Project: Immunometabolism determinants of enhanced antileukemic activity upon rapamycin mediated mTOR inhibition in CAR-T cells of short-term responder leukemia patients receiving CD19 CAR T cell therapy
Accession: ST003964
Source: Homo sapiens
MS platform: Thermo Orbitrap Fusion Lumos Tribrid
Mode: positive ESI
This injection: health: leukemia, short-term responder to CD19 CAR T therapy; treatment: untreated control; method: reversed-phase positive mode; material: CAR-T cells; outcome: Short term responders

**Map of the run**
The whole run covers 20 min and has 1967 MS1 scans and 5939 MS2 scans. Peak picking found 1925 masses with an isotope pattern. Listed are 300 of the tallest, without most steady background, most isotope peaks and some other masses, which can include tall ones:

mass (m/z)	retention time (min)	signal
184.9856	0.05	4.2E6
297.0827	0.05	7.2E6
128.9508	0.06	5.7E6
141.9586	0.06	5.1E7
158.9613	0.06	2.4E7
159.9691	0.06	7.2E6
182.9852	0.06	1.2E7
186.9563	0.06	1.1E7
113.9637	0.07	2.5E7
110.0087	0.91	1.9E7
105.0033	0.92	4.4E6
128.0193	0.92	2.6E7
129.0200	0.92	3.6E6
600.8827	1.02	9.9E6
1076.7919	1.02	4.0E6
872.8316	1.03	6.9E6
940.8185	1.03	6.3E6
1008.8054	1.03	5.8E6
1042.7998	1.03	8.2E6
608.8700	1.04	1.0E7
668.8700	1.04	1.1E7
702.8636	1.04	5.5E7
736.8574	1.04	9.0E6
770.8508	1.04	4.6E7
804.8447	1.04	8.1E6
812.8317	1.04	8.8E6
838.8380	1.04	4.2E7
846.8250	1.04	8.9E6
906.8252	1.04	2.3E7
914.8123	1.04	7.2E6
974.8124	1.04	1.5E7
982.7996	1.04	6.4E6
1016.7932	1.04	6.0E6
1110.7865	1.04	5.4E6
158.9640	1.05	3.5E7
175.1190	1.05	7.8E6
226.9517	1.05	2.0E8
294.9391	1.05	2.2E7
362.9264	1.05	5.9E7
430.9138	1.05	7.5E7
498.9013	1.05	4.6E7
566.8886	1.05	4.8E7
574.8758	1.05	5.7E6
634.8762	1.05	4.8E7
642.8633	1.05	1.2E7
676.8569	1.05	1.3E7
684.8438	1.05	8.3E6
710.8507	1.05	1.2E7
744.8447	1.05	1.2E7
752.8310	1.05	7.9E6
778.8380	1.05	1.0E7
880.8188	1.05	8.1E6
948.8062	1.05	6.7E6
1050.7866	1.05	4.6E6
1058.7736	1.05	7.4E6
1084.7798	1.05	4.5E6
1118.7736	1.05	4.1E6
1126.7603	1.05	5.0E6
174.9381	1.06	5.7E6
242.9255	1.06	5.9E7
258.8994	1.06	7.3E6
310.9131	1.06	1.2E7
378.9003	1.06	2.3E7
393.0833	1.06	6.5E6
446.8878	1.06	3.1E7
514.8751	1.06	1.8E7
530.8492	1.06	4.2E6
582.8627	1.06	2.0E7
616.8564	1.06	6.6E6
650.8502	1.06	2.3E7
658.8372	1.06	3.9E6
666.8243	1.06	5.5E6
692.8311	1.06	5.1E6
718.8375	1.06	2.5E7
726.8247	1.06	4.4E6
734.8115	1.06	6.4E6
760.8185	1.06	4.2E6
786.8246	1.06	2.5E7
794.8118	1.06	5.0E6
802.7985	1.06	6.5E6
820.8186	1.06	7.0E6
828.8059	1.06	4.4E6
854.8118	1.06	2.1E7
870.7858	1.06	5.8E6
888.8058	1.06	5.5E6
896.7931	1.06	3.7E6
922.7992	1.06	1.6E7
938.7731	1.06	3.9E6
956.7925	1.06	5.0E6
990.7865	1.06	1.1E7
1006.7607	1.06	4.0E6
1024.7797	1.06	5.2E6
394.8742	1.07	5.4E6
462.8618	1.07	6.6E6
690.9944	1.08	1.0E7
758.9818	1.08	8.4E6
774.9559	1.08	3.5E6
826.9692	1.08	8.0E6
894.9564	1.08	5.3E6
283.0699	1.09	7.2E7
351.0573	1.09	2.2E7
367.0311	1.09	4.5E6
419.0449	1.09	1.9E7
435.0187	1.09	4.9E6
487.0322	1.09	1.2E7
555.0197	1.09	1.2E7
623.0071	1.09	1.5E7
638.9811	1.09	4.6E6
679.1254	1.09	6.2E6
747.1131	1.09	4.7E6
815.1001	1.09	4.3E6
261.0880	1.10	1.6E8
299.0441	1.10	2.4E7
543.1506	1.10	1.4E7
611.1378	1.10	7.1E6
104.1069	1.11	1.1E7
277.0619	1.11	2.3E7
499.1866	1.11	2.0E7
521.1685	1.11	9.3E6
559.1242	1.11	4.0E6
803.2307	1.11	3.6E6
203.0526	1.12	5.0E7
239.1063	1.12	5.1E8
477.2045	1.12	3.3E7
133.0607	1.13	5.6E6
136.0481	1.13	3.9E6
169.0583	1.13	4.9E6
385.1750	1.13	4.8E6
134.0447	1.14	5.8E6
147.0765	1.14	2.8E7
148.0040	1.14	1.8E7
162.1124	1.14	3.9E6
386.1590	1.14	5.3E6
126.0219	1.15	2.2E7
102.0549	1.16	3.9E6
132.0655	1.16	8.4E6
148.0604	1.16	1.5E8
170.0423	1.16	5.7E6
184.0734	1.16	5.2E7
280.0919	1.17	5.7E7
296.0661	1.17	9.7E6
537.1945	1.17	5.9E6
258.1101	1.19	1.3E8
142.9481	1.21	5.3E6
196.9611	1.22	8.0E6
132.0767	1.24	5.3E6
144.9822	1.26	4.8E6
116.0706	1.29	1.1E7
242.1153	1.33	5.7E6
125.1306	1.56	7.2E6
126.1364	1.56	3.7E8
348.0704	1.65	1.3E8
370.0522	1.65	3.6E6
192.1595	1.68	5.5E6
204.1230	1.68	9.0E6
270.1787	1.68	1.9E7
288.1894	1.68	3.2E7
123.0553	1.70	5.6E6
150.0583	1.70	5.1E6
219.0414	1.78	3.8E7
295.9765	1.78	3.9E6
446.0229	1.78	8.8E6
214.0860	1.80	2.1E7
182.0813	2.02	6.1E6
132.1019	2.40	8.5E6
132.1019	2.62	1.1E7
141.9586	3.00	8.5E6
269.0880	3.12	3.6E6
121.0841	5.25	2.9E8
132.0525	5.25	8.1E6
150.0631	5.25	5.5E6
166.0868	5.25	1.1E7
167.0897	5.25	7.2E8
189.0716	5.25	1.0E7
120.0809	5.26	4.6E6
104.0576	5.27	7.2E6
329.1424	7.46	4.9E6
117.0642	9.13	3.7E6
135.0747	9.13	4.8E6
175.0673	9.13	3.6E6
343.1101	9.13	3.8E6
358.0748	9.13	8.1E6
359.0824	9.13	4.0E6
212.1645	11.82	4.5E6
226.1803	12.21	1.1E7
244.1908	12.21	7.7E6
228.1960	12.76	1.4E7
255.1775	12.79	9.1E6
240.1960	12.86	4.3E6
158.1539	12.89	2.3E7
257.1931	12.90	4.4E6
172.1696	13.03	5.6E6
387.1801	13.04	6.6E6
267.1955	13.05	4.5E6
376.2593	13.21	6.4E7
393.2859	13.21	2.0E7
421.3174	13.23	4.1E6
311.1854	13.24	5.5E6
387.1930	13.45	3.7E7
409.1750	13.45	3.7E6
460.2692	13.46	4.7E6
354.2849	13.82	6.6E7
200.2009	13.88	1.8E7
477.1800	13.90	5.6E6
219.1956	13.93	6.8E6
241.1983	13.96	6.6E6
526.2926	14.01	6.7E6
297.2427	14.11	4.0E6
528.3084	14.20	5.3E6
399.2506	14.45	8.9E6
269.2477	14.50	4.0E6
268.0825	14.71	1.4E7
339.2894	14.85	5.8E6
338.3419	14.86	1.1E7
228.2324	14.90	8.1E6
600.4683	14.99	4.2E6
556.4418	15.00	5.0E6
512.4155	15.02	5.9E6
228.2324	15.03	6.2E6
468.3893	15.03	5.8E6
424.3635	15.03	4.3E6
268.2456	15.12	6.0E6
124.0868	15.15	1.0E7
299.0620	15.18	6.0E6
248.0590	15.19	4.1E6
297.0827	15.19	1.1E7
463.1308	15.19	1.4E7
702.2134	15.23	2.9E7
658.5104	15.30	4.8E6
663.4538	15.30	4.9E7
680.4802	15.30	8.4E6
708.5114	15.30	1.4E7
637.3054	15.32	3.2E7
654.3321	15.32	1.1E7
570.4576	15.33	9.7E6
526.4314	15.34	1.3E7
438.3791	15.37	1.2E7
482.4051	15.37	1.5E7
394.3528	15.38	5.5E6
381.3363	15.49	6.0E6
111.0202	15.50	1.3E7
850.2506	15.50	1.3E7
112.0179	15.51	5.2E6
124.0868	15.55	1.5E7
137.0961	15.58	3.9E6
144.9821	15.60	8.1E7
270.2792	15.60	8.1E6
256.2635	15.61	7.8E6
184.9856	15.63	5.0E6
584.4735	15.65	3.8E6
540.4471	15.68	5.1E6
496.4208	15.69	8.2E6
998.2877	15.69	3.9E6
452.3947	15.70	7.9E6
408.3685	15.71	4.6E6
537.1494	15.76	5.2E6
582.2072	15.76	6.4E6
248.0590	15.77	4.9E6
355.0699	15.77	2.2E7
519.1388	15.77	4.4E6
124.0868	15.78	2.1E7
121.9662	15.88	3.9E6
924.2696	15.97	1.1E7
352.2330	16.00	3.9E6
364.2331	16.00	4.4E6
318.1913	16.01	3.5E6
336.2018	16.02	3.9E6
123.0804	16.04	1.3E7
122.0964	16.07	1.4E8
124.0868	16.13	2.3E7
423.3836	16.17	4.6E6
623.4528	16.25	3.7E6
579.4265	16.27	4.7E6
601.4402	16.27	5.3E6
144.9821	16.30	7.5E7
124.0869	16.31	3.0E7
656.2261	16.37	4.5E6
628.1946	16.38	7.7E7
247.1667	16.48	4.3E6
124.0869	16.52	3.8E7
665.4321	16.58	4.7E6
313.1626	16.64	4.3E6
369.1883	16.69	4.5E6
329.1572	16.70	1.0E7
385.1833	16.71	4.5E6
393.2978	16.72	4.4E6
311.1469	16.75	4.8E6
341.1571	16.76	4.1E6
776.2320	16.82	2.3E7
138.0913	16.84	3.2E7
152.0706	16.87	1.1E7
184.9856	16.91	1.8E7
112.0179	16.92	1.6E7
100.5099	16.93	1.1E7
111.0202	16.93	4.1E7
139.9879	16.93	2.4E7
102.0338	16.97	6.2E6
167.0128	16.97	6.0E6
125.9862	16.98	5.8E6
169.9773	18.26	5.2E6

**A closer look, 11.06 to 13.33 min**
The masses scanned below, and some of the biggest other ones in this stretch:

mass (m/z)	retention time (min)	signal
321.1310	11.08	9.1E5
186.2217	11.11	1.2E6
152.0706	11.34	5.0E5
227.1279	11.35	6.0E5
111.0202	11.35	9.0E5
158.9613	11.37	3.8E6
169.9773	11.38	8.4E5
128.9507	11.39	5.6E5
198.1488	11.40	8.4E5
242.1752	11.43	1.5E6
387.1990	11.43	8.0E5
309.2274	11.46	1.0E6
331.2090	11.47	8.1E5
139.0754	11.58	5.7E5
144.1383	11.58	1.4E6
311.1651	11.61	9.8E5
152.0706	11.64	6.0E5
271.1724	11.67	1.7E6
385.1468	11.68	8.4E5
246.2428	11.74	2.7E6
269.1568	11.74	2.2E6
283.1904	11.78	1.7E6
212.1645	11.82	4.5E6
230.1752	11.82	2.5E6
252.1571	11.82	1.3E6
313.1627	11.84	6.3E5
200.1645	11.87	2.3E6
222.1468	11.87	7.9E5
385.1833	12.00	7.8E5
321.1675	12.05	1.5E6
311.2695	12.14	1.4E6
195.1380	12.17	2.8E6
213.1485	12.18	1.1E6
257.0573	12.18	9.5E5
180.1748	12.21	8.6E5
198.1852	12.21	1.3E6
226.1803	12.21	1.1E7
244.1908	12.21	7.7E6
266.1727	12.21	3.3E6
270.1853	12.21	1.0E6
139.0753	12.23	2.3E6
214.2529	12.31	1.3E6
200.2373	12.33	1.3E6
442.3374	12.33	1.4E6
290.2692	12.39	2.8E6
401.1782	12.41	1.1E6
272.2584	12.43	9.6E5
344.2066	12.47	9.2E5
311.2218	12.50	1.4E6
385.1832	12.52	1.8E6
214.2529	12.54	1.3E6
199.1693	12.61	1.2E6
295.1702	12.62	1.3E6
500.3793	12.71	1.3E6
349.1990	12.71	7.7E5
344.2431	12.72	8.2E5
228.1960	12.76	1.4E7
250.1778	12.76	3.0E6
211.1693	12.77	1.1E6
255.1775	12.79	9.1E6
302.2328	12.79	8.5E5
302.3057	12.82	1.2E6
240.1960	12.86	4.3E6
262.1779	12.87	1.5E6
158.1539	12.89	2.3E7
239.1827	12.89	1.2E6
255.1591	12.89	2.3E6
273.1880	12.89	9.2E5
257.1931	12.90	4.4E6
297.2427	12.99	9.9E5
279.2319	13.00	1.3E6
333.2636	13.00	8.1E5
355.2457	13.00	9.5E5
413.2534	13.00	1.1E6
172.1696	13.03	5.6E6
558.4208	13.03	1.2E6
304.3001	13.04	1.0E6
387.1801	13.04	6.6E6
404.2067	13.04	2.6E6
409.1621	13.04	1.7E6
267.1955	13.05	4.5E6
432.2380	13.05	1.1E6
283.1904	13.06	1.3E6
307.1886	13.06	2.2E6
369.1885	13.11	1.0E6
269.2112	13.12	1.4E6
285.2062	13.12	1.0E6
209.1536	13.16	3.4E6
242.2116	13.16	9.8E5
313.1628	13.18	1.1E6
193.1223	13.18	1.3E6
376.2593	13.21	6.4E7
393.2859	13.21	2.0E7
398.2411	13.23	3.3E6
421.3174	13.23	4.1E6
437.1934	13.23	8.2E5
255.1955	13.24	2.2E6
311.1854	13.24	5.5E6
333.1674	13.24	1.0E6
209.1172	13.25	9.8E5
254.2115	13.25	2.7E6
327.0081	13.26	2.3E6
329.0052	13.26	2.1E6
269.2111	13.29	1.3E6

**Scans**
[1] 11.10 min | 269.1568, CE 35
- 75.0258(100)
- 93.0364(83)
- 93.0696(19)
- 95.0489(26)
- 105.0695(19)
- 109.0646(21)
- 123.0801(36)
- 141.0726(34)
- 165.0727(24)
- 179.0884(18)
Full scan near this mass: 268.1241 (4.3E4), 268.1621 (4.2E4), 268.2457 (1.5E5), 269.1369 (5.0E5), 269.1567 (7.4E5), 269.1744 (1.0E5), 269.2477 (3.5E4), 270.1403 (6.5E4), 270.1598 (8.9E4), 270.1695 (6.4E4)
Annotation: Ranked ion formulas (unconfirmed): C15H25O2S+, score 0.65. Assuming C15H25O2S+: assigned ions: 179.0884 C11H15S+, 165.0727 C10H13S+, 141.0726 C8H13S+, 123.0801 C8H11O+, 109.0646 C7H9O+, 105.0695 C8H9+, 95.0489 C6H7O+, 93.0696 C7H9+, 93.0364 C3H9OS+, 75.0258 C3H7S+. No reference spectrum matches.

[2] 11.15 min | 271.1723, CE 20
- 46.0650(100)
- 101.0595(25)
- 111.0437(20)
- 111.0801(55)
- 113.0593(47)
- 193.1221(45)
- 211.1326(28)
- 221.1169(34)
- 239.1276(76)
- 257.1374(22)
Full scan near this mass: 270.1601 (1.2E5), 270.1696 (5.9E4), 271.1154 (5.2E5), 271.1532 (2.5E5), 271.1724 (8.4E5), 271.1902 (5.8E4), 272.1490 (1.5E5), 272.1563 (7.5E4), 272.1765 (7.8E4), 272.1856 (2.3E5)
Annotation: Small ions: 113.0593 C6H9O2+, 111.0801 C7H11O+, 111.0437 C6H7O2+, 101.0595 C5H9O2+, 46.0650 C2H8N+. No formula scored well. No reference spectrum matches.

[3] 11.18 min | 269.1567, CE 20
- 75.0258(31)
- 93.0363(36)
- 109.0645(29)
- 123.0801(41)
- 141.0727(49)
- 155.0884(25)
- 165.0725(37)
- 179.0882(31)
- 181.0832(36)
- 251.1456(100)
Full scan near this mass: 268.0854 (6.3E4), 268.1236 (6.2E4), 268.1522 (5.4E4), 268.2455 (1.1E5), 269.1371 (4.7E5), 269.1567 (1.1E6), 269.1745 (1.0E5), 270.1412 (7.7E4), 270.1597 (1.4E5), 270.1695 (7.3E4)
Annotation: Neutral losses: H2O to 251.1456. Ranked ion formulas (unconfirmed): C15H25O2S+, score 0.75. Assuming C15H25O2S+: assigned ions: 251.1456 C15H23OS+, 179.0882 C11H15S+, 165.0725 C10H13S+, 155.0884 C9H15S+, 141.0727 C8H13S+, 123.0801 C8H11O+, 109.0645 C7H9O+, 93.0363 C3H9OS+, 75.0258 C3H7S+. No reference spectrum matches.

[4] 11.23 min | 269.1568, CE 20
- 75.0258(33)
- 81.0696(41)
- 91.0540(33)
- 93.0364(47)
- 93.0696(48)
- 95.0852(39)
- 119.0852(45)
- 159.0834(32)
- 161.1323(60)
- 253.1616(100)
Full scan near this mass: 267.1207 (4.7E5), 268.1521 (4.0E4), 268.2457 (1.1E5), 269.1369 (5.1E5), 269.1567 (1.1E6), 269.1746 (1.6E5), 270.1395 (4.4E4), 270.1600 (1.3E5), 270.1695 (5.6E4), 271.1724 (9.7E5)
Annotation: Small ions: 161.1323 C12H17+, 119.0852 C9H11+, 95.0852 C7H11+, 93.0696 C7H9+, 91.0540 C7H7+, 81.0696 C6H9+. No formula scored well. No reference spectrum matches.

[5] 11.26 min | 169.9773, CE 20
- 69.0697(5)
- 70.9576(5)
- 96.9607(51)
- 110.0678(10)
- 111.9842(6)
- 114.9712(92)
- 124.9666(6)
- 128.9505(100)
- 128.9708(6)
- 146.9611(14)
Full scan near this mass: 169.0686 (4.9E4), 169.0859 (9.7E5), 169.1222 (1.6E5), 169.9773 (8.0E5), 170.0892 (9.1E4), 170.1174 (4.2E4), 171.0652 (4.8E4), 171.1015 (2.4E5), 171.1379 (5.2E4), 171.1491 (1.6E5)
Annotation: Likely inorganic or metal-containing ion.

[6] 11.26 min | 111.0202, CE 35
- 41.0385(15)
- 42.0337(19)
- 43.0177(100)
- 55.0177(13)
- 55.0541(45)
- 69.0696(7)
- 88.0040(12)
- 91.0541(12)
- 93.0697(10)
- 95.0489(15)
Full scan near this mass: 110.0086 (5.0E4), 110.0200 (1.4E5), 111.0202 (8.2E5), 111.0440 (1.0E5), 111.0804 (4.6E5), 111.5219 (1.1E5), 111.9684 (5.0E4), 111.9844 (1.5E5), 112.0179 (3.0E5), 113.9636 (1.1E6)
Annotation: Small ions: 55.0177 C3H3O+, 43.0177 C2H3O+. No formula scored well. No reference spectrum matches.

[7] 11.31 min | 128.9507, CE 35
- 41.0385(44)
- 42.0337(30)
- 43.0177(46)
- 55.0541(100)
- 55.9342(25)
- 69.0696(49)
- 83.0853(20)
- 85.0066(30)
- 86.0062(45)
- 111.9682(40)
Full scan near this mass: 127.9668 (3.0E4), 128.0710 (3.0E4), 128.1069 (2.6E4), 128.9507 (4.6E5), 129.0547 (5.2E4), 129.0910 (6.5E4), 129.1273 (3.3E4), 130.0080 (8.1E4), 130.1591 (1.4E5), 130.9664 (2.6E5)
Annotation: No formula scored well. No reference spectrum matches.

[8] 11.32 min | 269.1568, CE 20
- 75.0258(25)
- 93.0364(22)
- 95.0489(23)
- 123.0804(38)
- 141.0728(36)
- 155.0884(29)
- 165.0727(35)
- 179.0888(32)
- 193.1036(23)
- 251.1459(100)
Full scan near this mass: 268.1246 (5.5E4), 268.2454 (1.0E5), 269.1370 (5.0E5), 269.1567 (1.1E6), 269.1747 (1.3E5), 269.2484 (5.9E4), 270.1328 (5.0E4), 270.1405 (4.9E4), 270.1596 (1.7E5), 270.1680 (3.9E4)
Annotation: Neutral losses: H2O to 251.1459. Ranked ion formulas (unconfirmed): C15H25O2S+, score 0.87. Assuming C15H25O2S+: fragments: 251.1459 C15H23OS+, 193.1036 C12H17S+, 179.0888 C11H15S+, 165.0727 C10H13S+, 155.0884 C9H15S+, 141.0728 C8H13S+, 123.0804 C8H11O+, 95.0489 C6H7O+, 93.0364 C3H9OS+, 75.0258 C3H7S+. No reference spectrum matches.

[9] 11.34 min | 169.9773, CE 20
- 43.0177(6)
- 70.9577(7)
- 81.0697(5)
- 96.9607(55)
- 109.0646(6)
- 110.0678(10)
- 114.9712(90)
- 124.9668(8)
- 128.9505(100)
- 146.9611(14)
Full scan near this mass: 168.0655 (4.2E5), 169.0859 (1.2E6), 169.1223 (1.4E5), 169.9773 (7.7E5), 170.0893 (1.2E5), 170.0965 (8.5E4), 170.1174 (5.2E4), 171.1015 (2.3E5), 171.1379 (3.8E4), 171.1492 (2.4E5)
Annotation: Likely inorganic or metal-containing ion.

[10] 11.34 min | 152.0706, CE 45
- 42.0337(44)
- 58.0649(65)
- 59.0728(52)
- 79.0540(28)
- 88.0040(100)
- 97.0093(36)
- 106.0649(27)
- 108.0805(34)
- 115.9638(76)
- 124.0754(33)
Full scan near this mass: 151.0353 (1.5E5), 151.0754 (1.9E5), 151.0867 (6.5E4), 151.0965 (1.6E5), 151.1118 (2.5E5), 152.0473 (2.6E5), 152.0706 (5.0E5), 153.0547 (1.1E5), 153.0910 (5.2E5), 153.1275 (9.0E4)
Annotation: Best ion formula, uncertain: C8H10NO2+.

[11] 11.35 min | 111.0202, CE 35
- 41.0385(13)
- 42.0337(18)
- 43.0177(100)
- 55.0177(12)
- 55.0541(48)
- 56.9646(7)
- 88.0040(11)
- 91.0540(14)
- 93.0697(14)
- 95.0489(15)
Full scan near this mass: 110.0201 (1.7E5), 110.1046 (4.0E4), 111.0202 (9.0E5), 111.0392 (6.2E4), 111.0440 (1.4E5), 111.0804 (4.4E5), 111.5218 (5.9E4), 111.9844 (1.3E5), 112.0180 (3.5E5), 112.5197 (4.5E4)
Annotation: Small ions: 55.0177 C3H3O+, 43.0177 C2H3O+. No formula scored well. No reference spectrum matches.

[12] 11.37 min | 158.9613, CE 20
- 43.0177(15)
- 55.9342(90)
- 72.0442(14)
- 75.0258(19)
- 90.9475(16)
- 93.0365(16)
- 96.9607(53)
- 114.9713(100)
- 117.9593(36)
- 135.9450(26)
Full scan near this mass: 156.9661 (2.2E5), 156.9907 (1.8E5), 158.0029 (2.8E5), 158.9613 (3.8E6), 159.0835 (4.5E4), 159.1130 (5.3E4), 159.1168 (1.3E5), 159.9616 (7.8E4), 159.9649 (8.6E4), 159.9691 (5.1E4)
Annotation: Likely salt cluster ion.

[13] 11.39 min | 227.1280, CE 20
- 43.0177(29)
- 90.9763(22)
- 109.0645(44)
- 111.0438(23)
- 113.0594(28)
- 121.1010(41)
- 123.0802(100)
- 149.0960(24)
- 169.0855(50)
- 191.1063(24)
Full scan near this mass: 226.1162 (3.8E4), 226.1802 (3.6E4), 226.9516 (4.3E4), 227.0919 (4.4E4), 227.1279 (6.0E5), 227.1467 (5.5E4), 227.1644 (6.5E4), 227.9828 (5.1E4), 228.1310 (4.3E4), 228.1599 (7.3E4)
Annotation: Likely formula C12H18O4 ([M+H]+, ion C12H19O4+).
Assigned peaks: 43.0177: C2H3O+ | 109.0645: C7H9O+ | 111.0438: C6H7O2+ | 113.0594: C6H9O2+ | 121.1010: C9H13+ | 123.0802: C8H11O+ | 149.0960: C10H13O+ (loss of C2H6O3) | 169.0855: C9H13O3+ (loss of C3H6O) | 191.1063: C12H15O2+ (loss of 2 H2O)

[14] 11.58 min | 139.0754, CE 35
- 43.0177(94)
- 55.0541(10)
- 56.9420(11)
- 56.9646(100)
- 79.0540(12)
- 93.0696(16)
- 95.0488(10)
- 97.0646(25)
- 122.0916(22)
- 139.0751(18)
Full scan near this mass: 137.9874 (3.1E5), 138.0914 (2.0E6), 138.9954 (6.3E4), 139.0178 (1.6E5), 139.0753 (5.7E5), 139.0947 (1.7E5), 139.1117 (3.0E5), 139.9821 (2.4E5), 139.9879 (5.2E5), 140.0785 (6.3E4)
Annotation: Likely formula C8H10O2 ([M+H]+, ion C8H11O2+). The spectrum may be mixed.
Candidates for C8H10O2 [M+H]+, with the chance of each: 3-Acetyl-2,5-dimethylfuran, CC(=O)c1cc(C)oc1C: 36% | 2-Acetyl-3,5-dimethylfuran, CC(=O)c1oc(C)cc1C: 4% | 1-(4-methylfuran-2-yl)propan-2-one, CC(=O)Cc1cc(C)co1: 3% | other: 57%
Assigned peaks: 43.0177: C2H3O+ (loss of C6H8O) | 55.0541: C4H7+ (loss of C4H4O2) | 79.0540: C6H7+ (loss of C2H4O2) | 93.0696: C7H9+ (loss of CH2O2) | 95.0488: C6H7O+ (loss of C2H4O) | 97.0646: C6H9O+ (loss of C2H2O) | 139.0751: C8H11O2+ precursor

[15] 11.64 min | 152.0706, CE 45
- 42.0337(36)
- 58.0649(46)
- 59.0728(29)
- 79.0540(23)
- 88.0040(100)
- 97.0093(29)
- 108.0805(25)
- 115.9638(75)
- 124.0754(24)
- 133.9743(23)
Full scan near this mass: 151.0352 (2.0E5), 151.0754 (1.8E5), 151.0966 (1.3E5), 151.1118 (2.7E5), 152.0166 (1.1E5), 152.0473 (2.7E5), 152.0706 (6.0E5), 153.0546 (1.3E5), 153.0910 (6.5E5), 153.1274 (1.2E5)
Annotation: Best ion formula, uncertain: C8H10NO2+. Some main peaks are unassigned, so the spectrum may be mixed.

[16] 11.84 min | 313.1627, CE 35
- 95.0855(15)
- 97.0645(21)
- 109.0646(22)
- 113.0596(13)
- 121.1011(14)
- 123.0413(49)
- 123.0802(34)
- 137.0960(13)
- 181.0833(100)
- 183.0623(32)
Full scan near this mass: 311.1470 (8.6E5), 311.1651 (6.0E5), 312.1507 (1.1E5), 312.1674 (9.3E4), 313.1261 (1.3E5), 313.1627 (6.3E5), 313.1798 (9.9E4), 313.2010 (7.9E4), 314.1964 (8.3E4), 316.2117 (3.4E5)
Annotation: Small ions: 137.0960 C9H13O+, 123.0802 C8H11O+, 121.1011 C9H13+, 113.0596 C6H9O2+, 109.0646 C7H9O+, 97.0645 C6H9O+, 95.0855 C7H11+. No formula scored well. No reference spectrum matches.

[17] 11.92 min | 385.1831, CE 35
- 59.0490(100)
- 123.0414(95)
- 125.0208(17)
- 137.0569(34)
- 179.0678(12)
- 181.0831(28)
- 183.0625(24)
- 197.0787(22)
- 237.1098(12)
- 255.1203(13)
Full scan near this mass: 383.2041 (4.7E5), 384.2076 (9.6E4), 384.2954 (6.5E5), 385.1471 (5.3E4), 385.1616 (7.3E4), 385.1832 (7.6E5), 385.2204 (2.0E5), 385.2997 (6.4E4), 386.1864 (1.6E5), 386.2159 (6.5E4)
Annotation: Likely formula C17H30O8 ([M+Na]+, ion C17H30NaO8+).
Assigned peaks: 59.0490: C3H7O+ | 123.0414: C5H8NaO2+ | 125.0208: C4H6NaO3+ | 137.0569: C6H10NaO2+ | 179.0678: C8H12NaO3+ | 181.0831: C8H14NaO3+ | 183.0625: C7H12NaO4+ | 197.0787: C8H14NaO4+ | 237.1098: C11H18NaO4+ | 255.1203: C11H20NaO5+

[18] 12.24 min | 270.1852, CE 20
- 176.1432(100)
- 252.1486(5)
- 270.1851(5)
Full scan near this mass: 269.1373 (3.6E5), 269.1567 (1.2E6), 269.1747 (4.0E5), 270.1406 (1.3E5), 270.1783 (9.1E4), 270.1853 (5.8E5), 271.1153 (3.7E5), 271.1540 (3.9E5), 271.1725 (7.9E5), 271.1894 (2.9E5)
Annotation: No formula scored well. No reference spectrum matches.

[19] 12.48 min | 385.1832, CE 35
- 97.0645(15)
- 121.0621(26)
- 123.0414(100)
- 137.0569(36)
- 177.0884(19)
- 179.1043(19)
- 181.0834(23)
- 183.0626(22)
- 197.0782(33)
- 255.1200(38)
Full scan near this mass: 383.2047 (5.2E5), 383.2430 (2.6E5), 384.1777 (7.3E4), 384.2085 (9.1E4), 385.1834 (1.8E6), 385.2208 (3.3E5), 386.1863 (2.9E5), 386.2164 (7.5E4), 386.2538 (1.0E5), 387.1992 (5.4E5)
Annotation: Best ion formula, uncertain: C17H30NaO8+.
Assigned peaks: 97.0645: C6H9O+ | 121.0621: C6H10NaO+ | 123.0414: C5H8NaO2+ | 137.0569: C6H10NaO2+ | 177.0884: C9H14NaO2+ | 179.1043: C9H16NaO2+ | 181.0834: C8H14NaO3+ | 183.0626: C7H12NaO4+ | 197.0782: C8H14NaO4+ | 255.1200: C11H20NaO5+

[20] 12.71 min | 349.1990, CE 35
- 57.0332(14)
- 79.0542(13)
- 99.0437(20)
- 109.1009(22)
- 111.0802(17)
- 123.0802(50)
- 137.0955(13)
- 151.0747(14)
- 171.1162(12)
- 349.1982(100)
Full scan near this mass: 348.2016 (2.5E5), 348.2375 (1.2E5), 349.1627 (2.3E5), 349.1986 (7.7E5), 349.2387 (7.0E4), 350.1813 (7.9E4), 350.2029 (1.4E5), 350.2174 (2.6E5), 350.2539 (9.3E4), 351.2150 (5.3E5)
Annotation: Small ions: 171.1162 C13H15+, 137.0955 C9H13O+, 123.0802 C8H11O+, 111.0802 C7H11O+, 109.1009 C8H13+, 99.0437 C5H7O2+, 79.0542 C6H7+, 57.0332 C3H5O+. Ranked ion formulas (unconfirmed): C18H30NaO5+, score 0.21. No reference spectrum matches.

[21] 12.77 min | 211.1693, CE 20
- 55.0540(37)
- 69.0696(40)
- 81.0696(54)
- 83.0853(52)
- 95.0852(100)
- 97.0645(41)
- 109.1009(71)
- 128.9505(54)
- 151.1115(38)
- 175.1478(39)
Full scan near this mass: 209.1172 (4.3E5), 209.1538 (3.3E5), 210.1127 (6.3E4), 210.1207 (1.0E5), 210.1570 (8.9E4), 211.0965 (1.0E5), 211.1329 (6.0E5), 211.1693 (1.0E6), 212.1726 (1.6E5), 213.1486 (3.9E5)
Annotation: Likely the lipid FA 13:1;O (C13H24O3, [M+H-H2O]+).
Assigned peaks: 55.0540: C4H7+ | 69.0696: C5H9+ | 81.0696: C6H9+ | 83.0853: C6H11+ | 95.0852: C7H11+ | 97.0645: C6H9O+ | 109.1009: C8H13+ | 151.1115: C10H15O+ (loss of C3H8O) | 175.1478: C13H19+ (loss of 2 H2O)

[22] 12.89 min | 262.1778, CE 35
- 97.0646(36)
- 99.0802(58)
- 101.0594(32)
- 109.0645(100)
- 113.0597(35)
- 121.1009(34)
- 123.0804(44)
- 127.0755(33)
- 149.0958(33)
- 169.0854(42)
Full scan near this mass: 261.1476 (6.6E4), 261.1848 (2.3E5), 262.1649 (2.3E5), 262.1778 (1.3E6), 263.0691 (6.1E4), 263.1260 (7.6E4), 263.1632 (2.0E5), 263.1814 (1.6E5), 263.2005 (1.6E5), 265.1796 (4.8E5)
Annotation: Composition C14H25NNaO2+; not identified further. Another ion of the same compound would help confirm this.
Assigned peaks: 97.0646: C6H9O+ | 99.0802: C6H11O+ | 101.0594: C5H9O2+ | 109.0645: C7H9O+ | 113.0597: C6H9O2+ | 121.1009: C9H13+ | 123.0804: C8H11O+ | 127.0755: C7H11O2+ | 149.0958: C10H13O+

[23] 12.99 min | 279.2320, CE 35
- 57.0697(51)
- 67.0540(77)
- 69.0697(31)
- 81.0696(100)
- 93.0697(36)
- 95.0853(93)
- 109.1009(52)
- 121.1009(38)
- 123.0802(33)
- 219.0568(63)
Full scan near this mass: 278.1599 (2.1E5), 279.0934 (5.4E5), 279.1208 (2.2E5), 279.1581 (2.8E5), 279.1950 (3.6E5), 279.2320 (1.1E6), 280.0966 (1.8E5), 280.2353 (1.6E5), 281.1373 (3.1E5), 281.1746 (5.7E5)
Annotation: Composition C18H31O2+; not identified further.
Assigned peaks: 57.0697: C4H9+ | 67.0540: C5H7+ | 69.0697: C5H9+ | 81.0696: C6H9+ | 93.0697: C7H9+ | 95.0853: C7H11+ | 109.1009: C8H13+ | 121.1009: C9H13+ | 123.0802: C8H11O+

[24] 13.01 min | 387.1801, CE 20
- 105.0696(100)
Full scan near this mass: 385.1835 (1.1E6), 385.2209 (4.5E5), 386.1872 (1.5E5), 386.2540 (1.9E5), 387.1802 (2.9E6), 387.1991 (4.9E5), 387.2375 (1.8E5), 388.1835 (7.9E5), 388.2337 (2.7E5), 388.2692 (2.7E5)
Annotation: Tentatively Cc1ccc(C2OC3COC(c4ccc(C)cc4)OC3C(C(O)CO)O2)cc1 (C22H26O6, [M+H]+).
Candidates for C22H26O6 [M+H]+, with the chance of each: Cc1ccc(C2OC3COC(c4ccc(C)cc4)OC3C(C(O)CO)O2)cc1: 51% | Cc1ccc(C2OCC(C3OC(c4ccc(C)cc4)OC3C(O)CO)O2)cc1: 5% | Cc1ccc(C2OCC(C(O)C(O)C3COC(c4ccc(C)cc4)O3)O2)cc1: 4% | other: 40%
Assigned peaks: 105.0696: C8H9+

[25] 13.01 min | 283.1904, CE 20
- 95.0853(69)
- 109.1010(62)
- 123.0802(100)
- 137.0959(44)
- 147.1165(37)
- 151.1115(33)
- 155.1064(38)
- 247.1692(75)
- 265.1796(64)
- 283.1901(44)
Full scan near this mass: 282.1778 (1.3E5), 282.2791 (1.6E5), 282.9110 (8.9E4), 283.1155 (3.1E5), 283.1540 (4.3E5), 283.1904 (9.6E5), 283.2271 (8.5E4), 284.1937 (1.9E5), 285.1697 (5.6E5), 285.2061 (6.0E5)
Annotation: Likely formula C16H26O4 ([M+H]+, ion C16H27O4+).
Assigned peaks: 95.0853: C7H11+ | 109.1010: C8H13+ | 123.0802: C8H11O+ | 137.0959: C9H13O+ | 147.1165: C11H15+ | 151.1115: C10H15O+ | 155.1064: C9H15O2+ | 247.1692: C16H23O2+ (loss of 2 H2O) | 265.1796: C16H25O3+ (loss of H2O) | 283.1901: C16H27O4+ precursor

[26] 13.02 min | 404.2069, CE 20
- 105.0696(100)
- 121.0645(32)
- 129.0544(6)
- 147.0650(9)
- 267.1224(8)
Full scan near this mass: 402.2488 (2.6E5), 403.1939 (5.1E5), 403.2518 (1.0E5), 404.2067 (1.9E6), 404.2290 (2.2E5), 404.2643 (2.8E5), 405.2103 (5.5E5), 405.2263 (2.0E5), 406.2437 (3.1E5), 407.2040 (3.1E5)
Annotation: Appears at about the same time as scan 24, and together they fit one molecule, C22H26O6, as [M+H]+ there and [M+NH4]+ here. So this ion is probably C22H30NO6+.
Candidates for C22H26O6 [M+NH4]+, with the chance of each: Cc1ccc(C2OC3COC(c4ccc(C)cc4)OC3C(C(O)CO)O2)cc1: 47% | Cc1ccc(C2OCC(C(O)C(O)C3COC(c4ccc(C)cc4)O3)O2)cc1: 9% | Cc1ccccc1C1OC2COC(c3ccccc3C)OC2C(C(O)CO)O1: 4% | Cc1ccc(C2OCC(C3OC(c4ccc(C)cc4)OC3C(O)CO)O2)cc1: 3% | other: 37%
Assigned peaks: 105.0696: C8H9+ | 121.0645: C8H9O+ | 129.0544: C6H9O3+ | 147.0650: C6H11O4+ | 267.1224: C14H19O5+

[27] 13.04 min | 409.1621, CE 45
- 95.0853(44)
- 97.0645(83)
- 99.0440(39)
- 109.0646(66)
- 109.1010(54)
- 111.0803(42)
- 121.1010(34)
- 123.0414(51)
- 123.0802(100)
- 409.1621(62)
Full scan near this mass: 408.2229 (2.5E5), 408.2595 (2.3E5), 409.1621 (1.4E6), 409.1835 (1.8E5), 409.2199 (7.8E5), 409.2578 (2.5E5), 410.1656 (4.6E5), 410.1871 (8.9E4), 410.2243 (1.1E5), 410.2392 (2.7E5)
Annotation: Appears at about the same time as scan 24, and the two masses fit one molecule, C22H26O6, as [M+H]+ there and [M+Na]+ here. The ion is then C22H26NaO6+.
Assigned peaks: 95.0853: C7H11+ | 97.0645: C6H9O+ | 99.0440: C5H7O2+ | 109.0646: C7H9O+ | 109.1010: C8H13+ | 111.0803: C7H11O+ | 121.1010: C9H13+ | 123.0414: C5H8NaO2+ | 123.0802: C8H11O+ | 409.1621: C22H26NaO6+ precursor

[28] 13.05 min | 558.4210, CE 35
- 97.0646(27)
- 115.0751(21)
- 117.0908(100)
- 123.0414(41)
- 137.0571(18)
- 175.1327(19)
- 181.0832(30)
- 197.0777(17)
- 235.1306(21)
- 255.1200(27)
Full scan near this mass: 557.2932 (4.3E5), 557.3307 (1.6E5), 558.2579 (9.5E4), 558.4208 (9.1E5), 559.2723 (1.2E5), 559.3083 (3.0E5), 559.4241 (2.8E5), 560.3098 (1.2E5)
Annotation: Best ion formula, uncertain: C27H60NO10+. This spectrum alone may not be enough to confirm it.

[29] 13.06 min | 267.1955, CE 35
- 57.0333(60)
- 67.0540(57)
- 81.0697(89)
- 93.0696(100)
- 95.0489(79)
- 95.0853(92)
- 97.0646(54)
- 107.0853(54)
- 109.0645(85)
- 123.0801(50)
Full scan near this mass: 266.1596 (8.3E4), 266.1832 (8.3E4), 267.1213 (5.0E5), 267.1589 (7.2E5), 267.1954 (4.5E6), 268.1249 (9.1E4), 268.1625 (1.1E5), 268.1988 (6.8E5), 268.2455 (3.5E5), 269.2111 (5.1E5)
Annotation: Composition C16H27O3+; not identified further.
Assigned peaks: 57.0333: C3H5O+ | 67.0540: C5H7+ | 81.0697: C6H9+ | 93.0696: C7H9+ | 95.0489: C6H7O+ | 95.0853: C7H11+ | 97.0646: C6H9O+ | 107.0853: C8H11+ | 109.0645: C7H9O+ | 123.0801: C8H11O+

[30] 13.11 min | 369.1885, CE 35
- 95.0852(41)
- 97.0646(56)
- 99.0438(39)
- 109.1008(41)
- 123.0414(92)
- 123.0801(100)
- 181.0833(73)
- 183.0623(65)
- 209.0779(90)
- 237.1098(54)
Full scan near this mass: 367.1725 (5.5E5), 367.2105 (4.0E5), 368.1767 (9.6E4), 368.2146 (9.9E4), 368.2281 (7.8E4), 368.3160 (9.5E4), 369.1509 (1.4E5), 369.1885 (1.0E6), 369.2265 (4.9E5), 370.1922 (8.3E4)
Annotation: Likely formula C17H30O7 ([M+Na]+, ion C17H30NaO7+).
Assigned peaks: 95.0852: C7H11+ | 97.0646: C6H9O+ | 99.0438: C5H7O2+ | 109.1008: C8H13+ | 123.0414: C5H8NaO2+ | 123.0801: C8H11O+ | 181.0833: C8H14NaO3+ | 183.0623: C7H12NaO4+ | 209.0779: C9H14NaO4+ | 237.1098: C11H18NaO4+

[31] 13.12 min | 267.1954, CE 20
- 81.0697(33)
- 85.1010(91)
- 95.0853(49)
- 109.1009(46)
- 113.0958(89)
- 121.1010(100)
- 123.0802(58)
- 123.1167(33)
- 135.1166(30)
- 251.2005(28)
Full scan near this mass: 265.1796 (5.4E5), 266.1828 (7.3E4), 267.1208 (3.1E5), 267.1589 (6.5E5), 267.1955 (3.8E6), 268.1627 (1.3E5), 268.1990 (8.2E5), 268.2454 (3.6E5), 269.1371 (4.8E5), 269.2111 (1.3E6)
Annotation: Best ion formula, uncertain: C16H27O3+.
Assigned peaks: 81.0697: C6H9+ | 85.1010: C6H13+ | 95.0853: C7H11+ | 109.1009: C8H13+ | 113.0958: C7H13O+ | 121.1010: C9H13+ | 123.0802: C8H11O+ | 123.1167: C9H15+ | 135.1166: C10H15+

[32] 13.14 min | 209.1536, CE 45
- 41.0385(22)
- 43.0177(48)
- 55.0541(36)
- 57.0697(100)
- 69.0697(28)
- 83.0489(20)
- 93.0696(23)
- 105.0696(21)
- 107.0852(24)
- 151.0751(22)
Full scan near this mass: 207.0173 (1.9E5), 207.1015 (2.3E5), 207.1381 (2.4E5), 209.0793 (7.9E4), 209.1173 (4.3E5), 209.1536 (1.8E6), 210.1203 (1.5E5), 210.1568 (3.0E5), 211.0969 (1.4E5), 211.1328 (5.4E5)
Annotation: Likely formula C13H20O2 ([M+H]+, ion C13H21O2+).
Assigned peaks: 41.0385: C3H5+ | 43.0177: C2H3O+ | 55.0541: C4H7+ | 57.0697: C4H9+ | 69.0697: C5H9+ | 83.0489: C5H7O+ | 93.0696: C7H9+ | 105.0696: C8H9+ | 107.0852: C8H11+ | 151.0751: C9H11O2+ (loss of C4H10)

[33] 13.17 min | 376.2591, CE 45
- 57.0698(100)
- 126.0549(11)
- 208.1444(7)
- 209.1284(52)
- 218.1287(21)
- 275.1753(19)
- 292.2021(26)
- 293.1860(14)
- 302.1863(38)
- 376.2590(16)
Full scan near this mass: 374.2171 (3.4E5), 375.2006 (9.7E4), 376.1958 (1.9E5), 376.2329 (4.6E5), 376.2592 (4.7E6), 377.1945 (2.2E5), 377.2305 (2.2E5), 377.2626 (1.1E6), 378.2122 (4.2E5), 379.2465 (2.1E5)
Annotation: [M+H]+ of C21H33N3O3, probably CC(C)(C)C(=O)Nc1cc(NC(=O)C(C)(C)C)cc(NC(=O)C(C)(C)C)c1.
Candidates for C21H33N3O3 [M+H]+, with the chance of each: CC(C)(C)C(=O)Nc1cc(NC(=O)C(C)(C)C)cc(NC(=O)C(C)(C)C)c1: 75% | other: 25%
Assigned peaks: 57.0698: C4H9+ from *C(C)(C)C | 126.0549: C6H8NO2+ | 208.1444: C11H18N3O+ | 209.1284: C11H17N2O2+ | 218.1287: C12H16N3O+ | 275.1753: C16H23N2O2+ from *c1cc(NC(=O)C(C)(C)C)cc(NC(=O)C(C)(C)C)c1 | 292.2021: C16H26N3O2+ from *Nc1cc(NC(=O)C(C)(C)C)cc(NC(=O)C(C)(C)C)c1 | 293.1860: C16H25N2O3+ (loss of C5H9N) | 302.1863: C17H24N3O2+ (loss of C4H10O) | 376.2590: C21H34N3O3+ precursor

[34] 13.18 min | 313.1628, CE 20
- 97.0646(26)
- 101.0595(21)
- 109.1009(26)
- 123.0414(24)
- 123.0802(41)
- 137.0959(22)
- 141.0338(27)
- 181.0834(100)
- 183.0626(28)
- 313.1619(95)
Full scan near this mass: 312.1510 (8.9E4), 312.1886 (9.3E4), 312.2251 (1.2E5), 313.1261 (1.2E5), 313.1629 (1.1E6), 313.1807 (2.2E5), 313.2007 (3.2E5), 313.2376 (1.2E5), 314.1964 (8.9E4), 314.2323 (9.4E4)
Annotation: Likely formula C14H26O6 ([M+Na]+, ion C14H26NaO6+).
Assigned peaks: 97.0646: C6H9O+ | 101.0595: C5H9O2+ | 109.1009: C8H13+ | 123.0414: C5H8NaO2+ | 123.0802: C8H11O+ | 137.0959: C9H13O+ | 181.0834: C8H14NaO3+ | 183.0626: C7H12NaO4+ | 313.1619: C14H26NaO6+ precursor

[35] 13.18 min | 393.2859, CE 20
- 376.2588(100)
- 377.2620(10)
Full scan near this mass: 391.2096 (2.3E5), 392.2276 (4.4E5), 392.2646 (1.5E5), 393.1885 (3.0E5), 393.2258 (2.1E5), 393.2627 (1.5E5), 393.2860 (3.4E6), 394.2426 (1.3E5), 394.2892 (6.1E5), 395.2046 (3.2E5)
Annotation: Elutes with scan 33, and together they fit one molecule, C21H33N3O3, as [M+H]+ there and [M+NH4]+ here. So this ion is probably C21H37N4O3+.
Assigned peaks: 376.2588: C21H34N3O3+ (loss of NH3)

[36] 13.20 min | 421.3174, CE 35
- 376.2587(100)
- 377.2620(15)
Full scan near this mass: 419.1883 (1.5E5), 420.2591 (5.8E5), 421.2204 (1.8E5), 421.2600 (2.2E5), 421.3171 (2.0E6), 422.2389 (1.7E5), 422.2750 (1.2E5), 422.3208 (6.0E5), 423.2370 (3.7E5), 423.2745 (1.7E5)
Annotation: Best ion formula, uncertain: C23H41N4O3+.
Assigned peaks: 376.2587: C21H34N3O3+ (loss of C2H7N)

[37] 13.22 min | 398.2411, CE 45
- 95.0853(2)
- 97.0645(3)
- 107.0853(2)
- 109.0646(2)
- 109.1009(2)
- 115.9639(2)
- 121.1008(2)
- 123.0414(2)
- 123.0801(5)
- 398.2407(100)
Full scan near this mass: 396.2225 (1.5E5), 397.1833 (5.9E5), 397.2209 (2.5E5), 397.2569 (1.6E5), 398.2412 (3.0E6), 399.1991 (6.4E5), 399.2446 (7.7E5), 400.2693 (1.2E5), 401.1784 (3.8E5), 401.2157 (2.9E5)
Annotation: Comes out with scan 33, and the two masses fit one molecule, C21H33N3O3, as [M+H]+ there and [M+Na]+ here. So this ion is probably C21H33N3NaO3+.
Assigned peaks: 95.0853: C7H11+ | 97.0645: C6H9O+ | 107.0853: C8H11+ | 109.0646: C7H9O+ | 109.1009: C8H13+ | 121.1008: C9H13+ | 123.0414: C5H8NaO2+ | 123.0801: C8H11O+ | 398.2407: C21H33N3NaO3+ precursor

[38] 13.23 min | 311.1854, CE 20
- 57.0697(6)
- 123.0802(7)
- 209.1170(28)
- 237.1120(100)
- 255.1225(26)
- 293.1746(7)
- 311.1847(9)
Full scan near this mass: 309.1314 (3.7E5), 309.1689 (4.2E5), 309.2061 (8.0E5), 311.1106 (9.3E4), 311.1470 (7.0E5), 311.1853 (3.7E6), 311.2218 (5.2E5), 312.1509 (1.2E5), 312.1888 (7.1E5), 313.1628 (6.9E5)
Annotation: Likely formula C17H26O5 ([M+H]+, ion C17H27O5+).
Assigned peaks: 57.0697: C4H9+ | 123.0802: C8H11O+ | 209.1170: C12H17O3+ | 237.1120: C13H17O4+ (loss of C4H10O) | 255.1225: C13H19O5+ (loss of C4H8) | 293.1746: C17H25O4+ (loss of H2O) | 311.1847: C17H27O5+ precursor

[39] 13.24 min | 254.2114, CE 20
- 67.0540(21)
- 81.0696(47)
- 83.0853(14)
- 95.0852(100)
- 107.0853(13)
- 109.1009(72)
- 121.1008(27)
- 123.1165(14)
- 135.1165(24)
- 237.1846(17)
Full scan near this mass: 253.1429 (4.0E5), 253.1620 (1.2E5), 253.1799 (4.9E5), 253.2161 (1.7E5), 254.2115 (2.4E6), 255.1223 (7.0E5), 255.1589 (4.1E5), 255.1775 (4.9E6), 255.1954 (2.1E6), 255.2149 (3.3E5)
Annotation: Composition C15H28NO2+; not identified further.
Assigned peaks: 67.0540: C5H7+ | 81.0696: C6H9+ | 83.0853: C6H11+ | 95.0852: C7H11+ | 107.0853: C8H11+ | 109.1009: C8H13+ | 121.1008: C9H13+ | 123.1165: C9H15+ | 135.1165: C10H15+ | 237.1846: C15H25O2+ (loss of NH3)

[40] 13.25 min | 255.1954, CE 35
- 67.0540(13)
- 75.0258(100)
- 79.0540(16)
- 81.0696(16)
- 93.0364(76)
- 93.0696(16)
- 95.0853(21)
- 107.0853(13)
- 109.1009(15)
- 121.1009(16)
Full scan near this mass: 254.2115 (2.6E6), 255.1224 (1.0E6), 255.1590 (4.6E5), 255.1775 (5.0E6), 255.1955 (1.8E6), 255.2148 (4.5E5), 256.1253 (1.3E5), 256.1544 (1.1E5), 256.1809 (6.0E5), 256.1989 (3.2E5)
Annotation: Best ion formula, uncertain: C15H27O3+. Some main peaks are unassigned, so the spectrum may be mixed. The spectrum may be mixed.

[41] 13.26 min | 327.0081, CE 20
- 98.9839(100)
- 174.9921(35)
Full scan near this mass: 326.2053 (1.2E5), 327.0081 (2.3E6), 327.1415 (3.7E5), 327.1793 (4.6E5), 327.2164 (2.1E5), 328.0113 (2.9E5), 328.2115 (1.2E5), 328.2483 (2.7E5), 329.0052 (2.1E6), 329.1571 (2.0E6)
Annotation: Best ion formula, uncertain: C9H19Cl3O4P+.
Candidates for C9H18Cl3O4P [M+H]+, with the chance of each: Tris(2-chloropropyl) phosphate, CC(Cl)COP(=O)(OCC(C)Cl)OCC(C)Cl: 19% | Tris(1-chloro-2-propyl)phosphate, CC(CCl)OP(=O)(OC(C)CCl)OC(C)CCl: 17% | bis(1-chloropropan-2-yl) 2-chloropropyl phosphate, CC(Cl)COP(=O)(OC(C)CCl)OC(C)CCl: 6% | 1-chloropropan-2-yl bis(2-chloropropyl) phosphate, CC(Cl)COP(=O)(OCC(C)Cl)OC(C)CCl: 4% | Tris(3-chloropropyl) phosphate, O=P(OCCCCl)(OCCCCl)OCCCCl: 4% | other: 50%

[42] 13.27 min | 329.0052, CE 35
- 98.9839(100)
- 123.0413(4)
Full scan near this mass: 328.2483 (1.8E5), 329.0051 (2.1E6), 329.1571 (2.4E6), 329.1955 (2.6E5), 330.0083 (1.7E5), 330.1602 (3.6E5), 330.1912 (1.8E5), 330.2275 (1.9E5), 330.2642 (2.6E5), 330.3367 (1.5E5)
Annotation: Best ion formula, uncertain: C9H19Cl3O4P+. What was isolated is the M+2 isotope of that ion. The spectrum may be mixed.

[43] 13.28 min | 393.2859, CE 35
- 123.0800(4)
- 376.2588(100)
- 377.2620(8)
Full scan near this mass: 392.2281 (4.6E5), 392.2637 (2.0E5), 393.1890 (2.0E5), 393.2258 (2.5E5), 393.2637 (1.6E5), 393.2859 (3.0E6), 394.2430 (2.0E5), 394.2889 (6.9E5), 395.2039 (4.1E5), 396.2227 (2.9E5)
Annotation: Elutes with scan 33, and together they fit one molecule, C21H33N3O3, as [M+H]+ there and [M+NH4]+ here. Tentatively CC(C)(C)C(=O)Nc1cc(NC(=O)C(C)(C)C)cc(NC(=O)C(C)(C)C)c1 (C21H33N3O3, [M+NH4]+).
Candidates for C21H33N3O3 [M+NH4]+, with the chance of each: CC(C)(C)C(=O)Nc1cc(NC(=O)C(C)(C)C)cc(NC(=O)C(C)(C)C)c1: 63% | N-[3,5-bis(2-methylbutanoylamino)phenyl]-2-methylbutanamide, CCC(C)C(=O)Nc1cc(NC(=O)C(C)CC)cc(NC(=O)C(C)CC)c1: 5% | other: 32%
Assigned peaks: 123.0800: C8H11O+ | 376.2588: C21H34N3O3+ (loss of NH3)

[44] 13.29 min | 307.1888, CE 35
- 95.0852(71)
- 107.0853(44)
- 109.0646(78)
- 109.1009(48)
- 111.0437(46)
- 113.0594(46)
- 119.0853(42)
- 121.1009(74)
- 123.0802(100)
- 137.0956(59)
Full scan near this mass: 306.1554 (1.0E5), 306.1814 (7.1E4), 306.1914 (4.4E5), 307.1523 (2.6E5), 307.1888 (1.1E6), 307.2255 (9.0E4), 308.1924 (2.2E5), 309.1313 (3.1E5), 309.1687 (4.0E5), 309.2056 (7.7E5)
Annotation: Best ion formula, uncertain: C16H28NaO4+. Another ion of the same compound would help confirm this.
Assigned peaks: 95.0852: C7H11+ | 107.0853: C8H11+ | 109.0646: C7H9O+ | 109.1009: C8H13+ | 111.0437: C6H7O2+ | 113.0594: C6H9O2+ | 119.0853: C9H11+ | 121.1009: C9H13+ | 123.0802: C8H11O+ | 137.0956: C9H13O+

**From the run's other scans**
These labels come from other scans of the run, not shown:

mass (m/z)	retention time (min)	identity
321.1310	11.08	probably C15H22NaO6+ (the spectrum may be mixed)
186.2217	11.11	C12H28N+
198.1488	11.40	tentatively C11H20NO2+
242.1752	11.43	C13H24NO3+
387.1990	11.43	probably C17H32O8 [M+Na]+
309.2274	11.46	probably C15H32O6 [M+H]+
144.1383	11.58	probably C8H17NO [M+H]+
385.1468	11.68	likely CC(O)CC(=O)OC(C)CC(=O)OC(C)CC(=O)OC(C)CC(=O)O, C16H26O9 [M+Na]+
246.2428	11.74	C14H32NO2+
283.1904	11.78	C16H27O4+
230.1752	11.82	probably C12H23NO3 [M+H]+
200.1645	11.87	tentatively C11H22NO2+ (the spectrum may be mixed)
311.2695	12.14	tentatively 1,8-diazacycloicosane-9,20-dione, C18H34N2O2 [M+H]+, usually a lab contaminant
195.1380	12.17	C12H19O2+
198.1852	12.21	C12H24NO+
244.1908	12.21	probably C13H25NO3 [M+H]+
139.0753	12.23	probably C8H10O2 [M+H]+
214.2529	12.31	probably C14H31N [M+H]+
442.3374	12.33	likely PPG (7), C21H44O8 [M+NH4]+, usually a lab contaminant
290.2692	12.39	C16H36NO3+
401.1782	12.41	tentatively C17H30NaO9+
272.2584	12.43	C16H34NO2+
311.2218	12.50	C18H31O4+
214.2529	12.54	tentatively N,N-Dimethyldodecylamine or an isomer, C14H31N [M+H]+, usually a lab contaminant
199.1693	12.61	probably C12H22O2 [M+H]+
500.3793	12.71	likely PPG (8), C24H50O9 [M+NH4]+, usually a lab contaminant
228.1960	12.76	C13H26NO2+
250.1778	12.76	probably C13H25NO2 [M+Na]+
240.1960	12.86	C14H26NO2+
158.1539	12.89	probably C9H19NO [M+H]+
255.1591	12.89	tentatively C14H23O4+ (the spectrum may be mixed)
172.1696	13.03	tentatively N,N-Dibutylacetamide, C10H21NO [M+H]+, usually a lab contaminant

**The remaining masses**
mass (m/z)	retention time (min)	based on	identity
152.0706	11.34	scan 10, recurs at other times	tentatively C8H10NO2+ (perhaps background, or a peak's tail)
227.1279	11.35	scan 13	probably C12H18O4 [M+H]+
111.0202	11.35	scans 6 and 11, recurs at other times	unknown (perhaps background, or a peak's tail)
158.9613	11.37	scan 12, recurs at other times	probably a salt cluster ion (perhaps background, or a peak's tail)
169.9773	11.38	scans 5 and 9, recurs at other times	probably an inorganic or metal-containing ion (perhaps background, or a peak's tail)
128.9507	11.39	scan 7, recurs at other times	unknown (perhaps background, or a peak's tail)
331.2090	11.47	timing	probably [M+Na]+ of the molecule that gives 309.2274 (C15H32O6)
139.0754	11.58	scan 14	probably C8H10O2 [M+H]+ (the spectrum may be mixed)
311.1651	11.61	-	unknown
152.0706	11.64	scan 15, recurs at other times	tentatively C8H10NO2+ (the spectrum may be mixed) (perhaps background, or a peak's tail)
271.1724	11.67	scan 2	unknown
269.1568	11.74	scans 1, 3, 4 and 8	unknown
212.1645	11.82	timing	probably [M+H-H2O]+ of the molecule that gives 230.1752 (C12H23NO3)
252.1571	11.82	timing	probably [M+Na]+ of the molecule that gives 230.1752 (C12H23NO3)
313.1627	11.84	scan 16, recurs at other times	unknown (perhaps background, or a peak's tail)
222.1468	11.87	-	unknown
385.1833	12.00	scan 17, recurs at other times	probably C17H30O8 [M+Na]+ (perhaps background, or a peak's tail)
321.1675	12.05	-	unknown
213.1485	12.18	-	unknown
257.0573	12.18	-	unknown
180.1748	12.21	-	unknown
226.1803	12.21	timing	probably [M+H-H2O]+ of the molecule that gives 244.1908 (C13H25NO3)
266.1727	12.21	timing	probably [M+Na]+ of the molecule that gives 244.1908 (C13H25NO3)
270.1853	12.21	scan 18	unknown
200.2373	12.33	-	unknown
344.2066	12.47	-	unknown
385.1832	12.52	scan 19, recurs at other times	tentatively C17H30NaO8+ (perhaps background, or a peak's tail)
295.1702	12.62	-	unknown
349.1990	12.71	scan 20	unknown
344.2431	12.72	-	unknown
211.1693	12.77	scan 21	likely FA 13:1;O, C13H24O3 [M+H-H2O]+
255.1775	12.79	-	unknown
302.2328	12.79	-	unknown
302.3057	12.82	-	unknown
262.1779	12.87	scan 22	probably C14H25NNaO2+
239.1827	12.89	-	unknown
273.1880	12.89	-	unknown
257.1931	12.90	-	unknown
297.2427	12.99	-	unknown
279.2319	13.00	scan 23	C18H31O2+
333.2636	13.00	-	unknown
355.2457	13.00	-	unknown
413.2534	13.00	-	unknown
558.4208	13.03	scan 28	tentatively C27H60NO10+
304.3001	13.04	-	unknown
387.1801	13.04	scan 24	tentatively Cc1ccc(C2OC3COC(c4ccc(C)cc4)OC3C(C(O)CO)O2)cc1, C22H26O6 [M+H]+
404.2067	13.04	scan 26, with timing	probably [M+NH4]+ of the molecule that gives 387.1801 (C22H26O6)
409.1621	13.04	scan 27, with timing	probably [M+Na]+ of the molecule that gives 387.1801 (C22H26O6)
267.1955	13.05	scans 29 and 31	C16H27O3+
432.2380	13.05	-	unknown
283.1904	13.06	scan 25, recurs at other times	probably C16H26O4 [M+H]+ (perhaps background, or a peak's tail)
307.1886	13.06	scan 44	tentatively C16H28NaO4+
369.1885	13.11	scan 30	probably C17H30O7 [M+Na]+
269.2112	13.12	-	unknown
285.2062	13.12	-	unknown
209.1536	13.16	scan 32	probably C13H20O2 [M+H]+
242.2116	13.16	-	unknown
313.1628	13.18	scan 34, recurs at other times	probably C14H26O6 [M+Na]+ (perhaps background, or a peak's tail)
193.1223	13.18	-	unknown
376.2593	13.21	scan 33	likely CC(C)(C)C(=O)Nc1cc(NC(=O)C(C)(C)C)cc(NC(=O)C(C)(C)C)c1, C21H33N3O3 [M+H]+, usually a lab contaminant
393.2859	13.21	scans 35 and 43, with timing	probably [M+NH4]+ of the molecule that gives 376.2593 (C21H33N3O3), usually a lab contaminant
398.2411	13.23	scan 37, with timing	probably [M+Na]+ of the molecule that gives 376.2593 (C21H33N3O3), usually a lab contaminant
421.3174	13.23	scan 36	tentatively C23H41N4O3+
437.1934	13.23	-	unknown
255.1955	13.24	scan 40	tentatively C15H27O3+ (the spectrum may be mixed)
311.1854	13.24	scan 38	probably C17H26O5 [M+H]+
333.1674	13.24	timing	probably [M+Na]+ of the molecule that gives 311.1854 (C17H26O5)
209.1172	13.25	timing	probably an in-source fragment of the molecule that gives 311.1854 (C17H26O5)
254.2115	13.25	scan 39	C15H28NO2+
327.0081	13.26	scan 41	tentatively C9H19Cl3O4P+
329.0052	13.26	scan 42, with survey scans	probably an isotope peak of 327.0081
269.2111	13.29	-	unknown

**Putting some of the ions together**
- At 11.46 min, 2 masses probably come from one molecule, C15H32O6: 309.2274 [M+H]+ and 331.2090 [M+Na]+.
- At 11.82 min, 3 masses probably come from one molecule, C12H23NO3: 230.1752 [M+H]+, 252.1571 [M+Na]+ and 212.1645 [M+H-H2O]+.
- At 12.21 min, 3 masses probably come from one molecule, C13H25NO3: 244.1908 [M+H]+, 266.1727 [M+Na]+ and 226.1803 [M+H-H2O]+.
- At 13.04 min, 3 masses probably come from one molecule, tentatively Cc1ccc(C2OC3COC(c4ccc(C)cc4)OC3C(C(O)CO)O2)cc1 (C22H26O6): 387.1801 [M+H]+, 409.1621 [M+Na]+ and 404.2067 [M+NH4]+.
- At 13.21 min, 3 masses probably come from one molecule, likely CC(C)(C)C(=O)Nc1cc(NC(=O)C(C)(C)C)cc(NC(=O)C(C)(C)C)c1 (C21H33N3O3), usually a lab contaminant: 376.2593 [M+H]+, 398.2411 [M+Na]+ and 393.2859 [M+NH4]+.
- At 13.24 min, 3 masses probably come from one molecule, C17H26O5: 311.1854 [M+H]+, 333.1674 [M+Na]+ and 209.1172 fragment.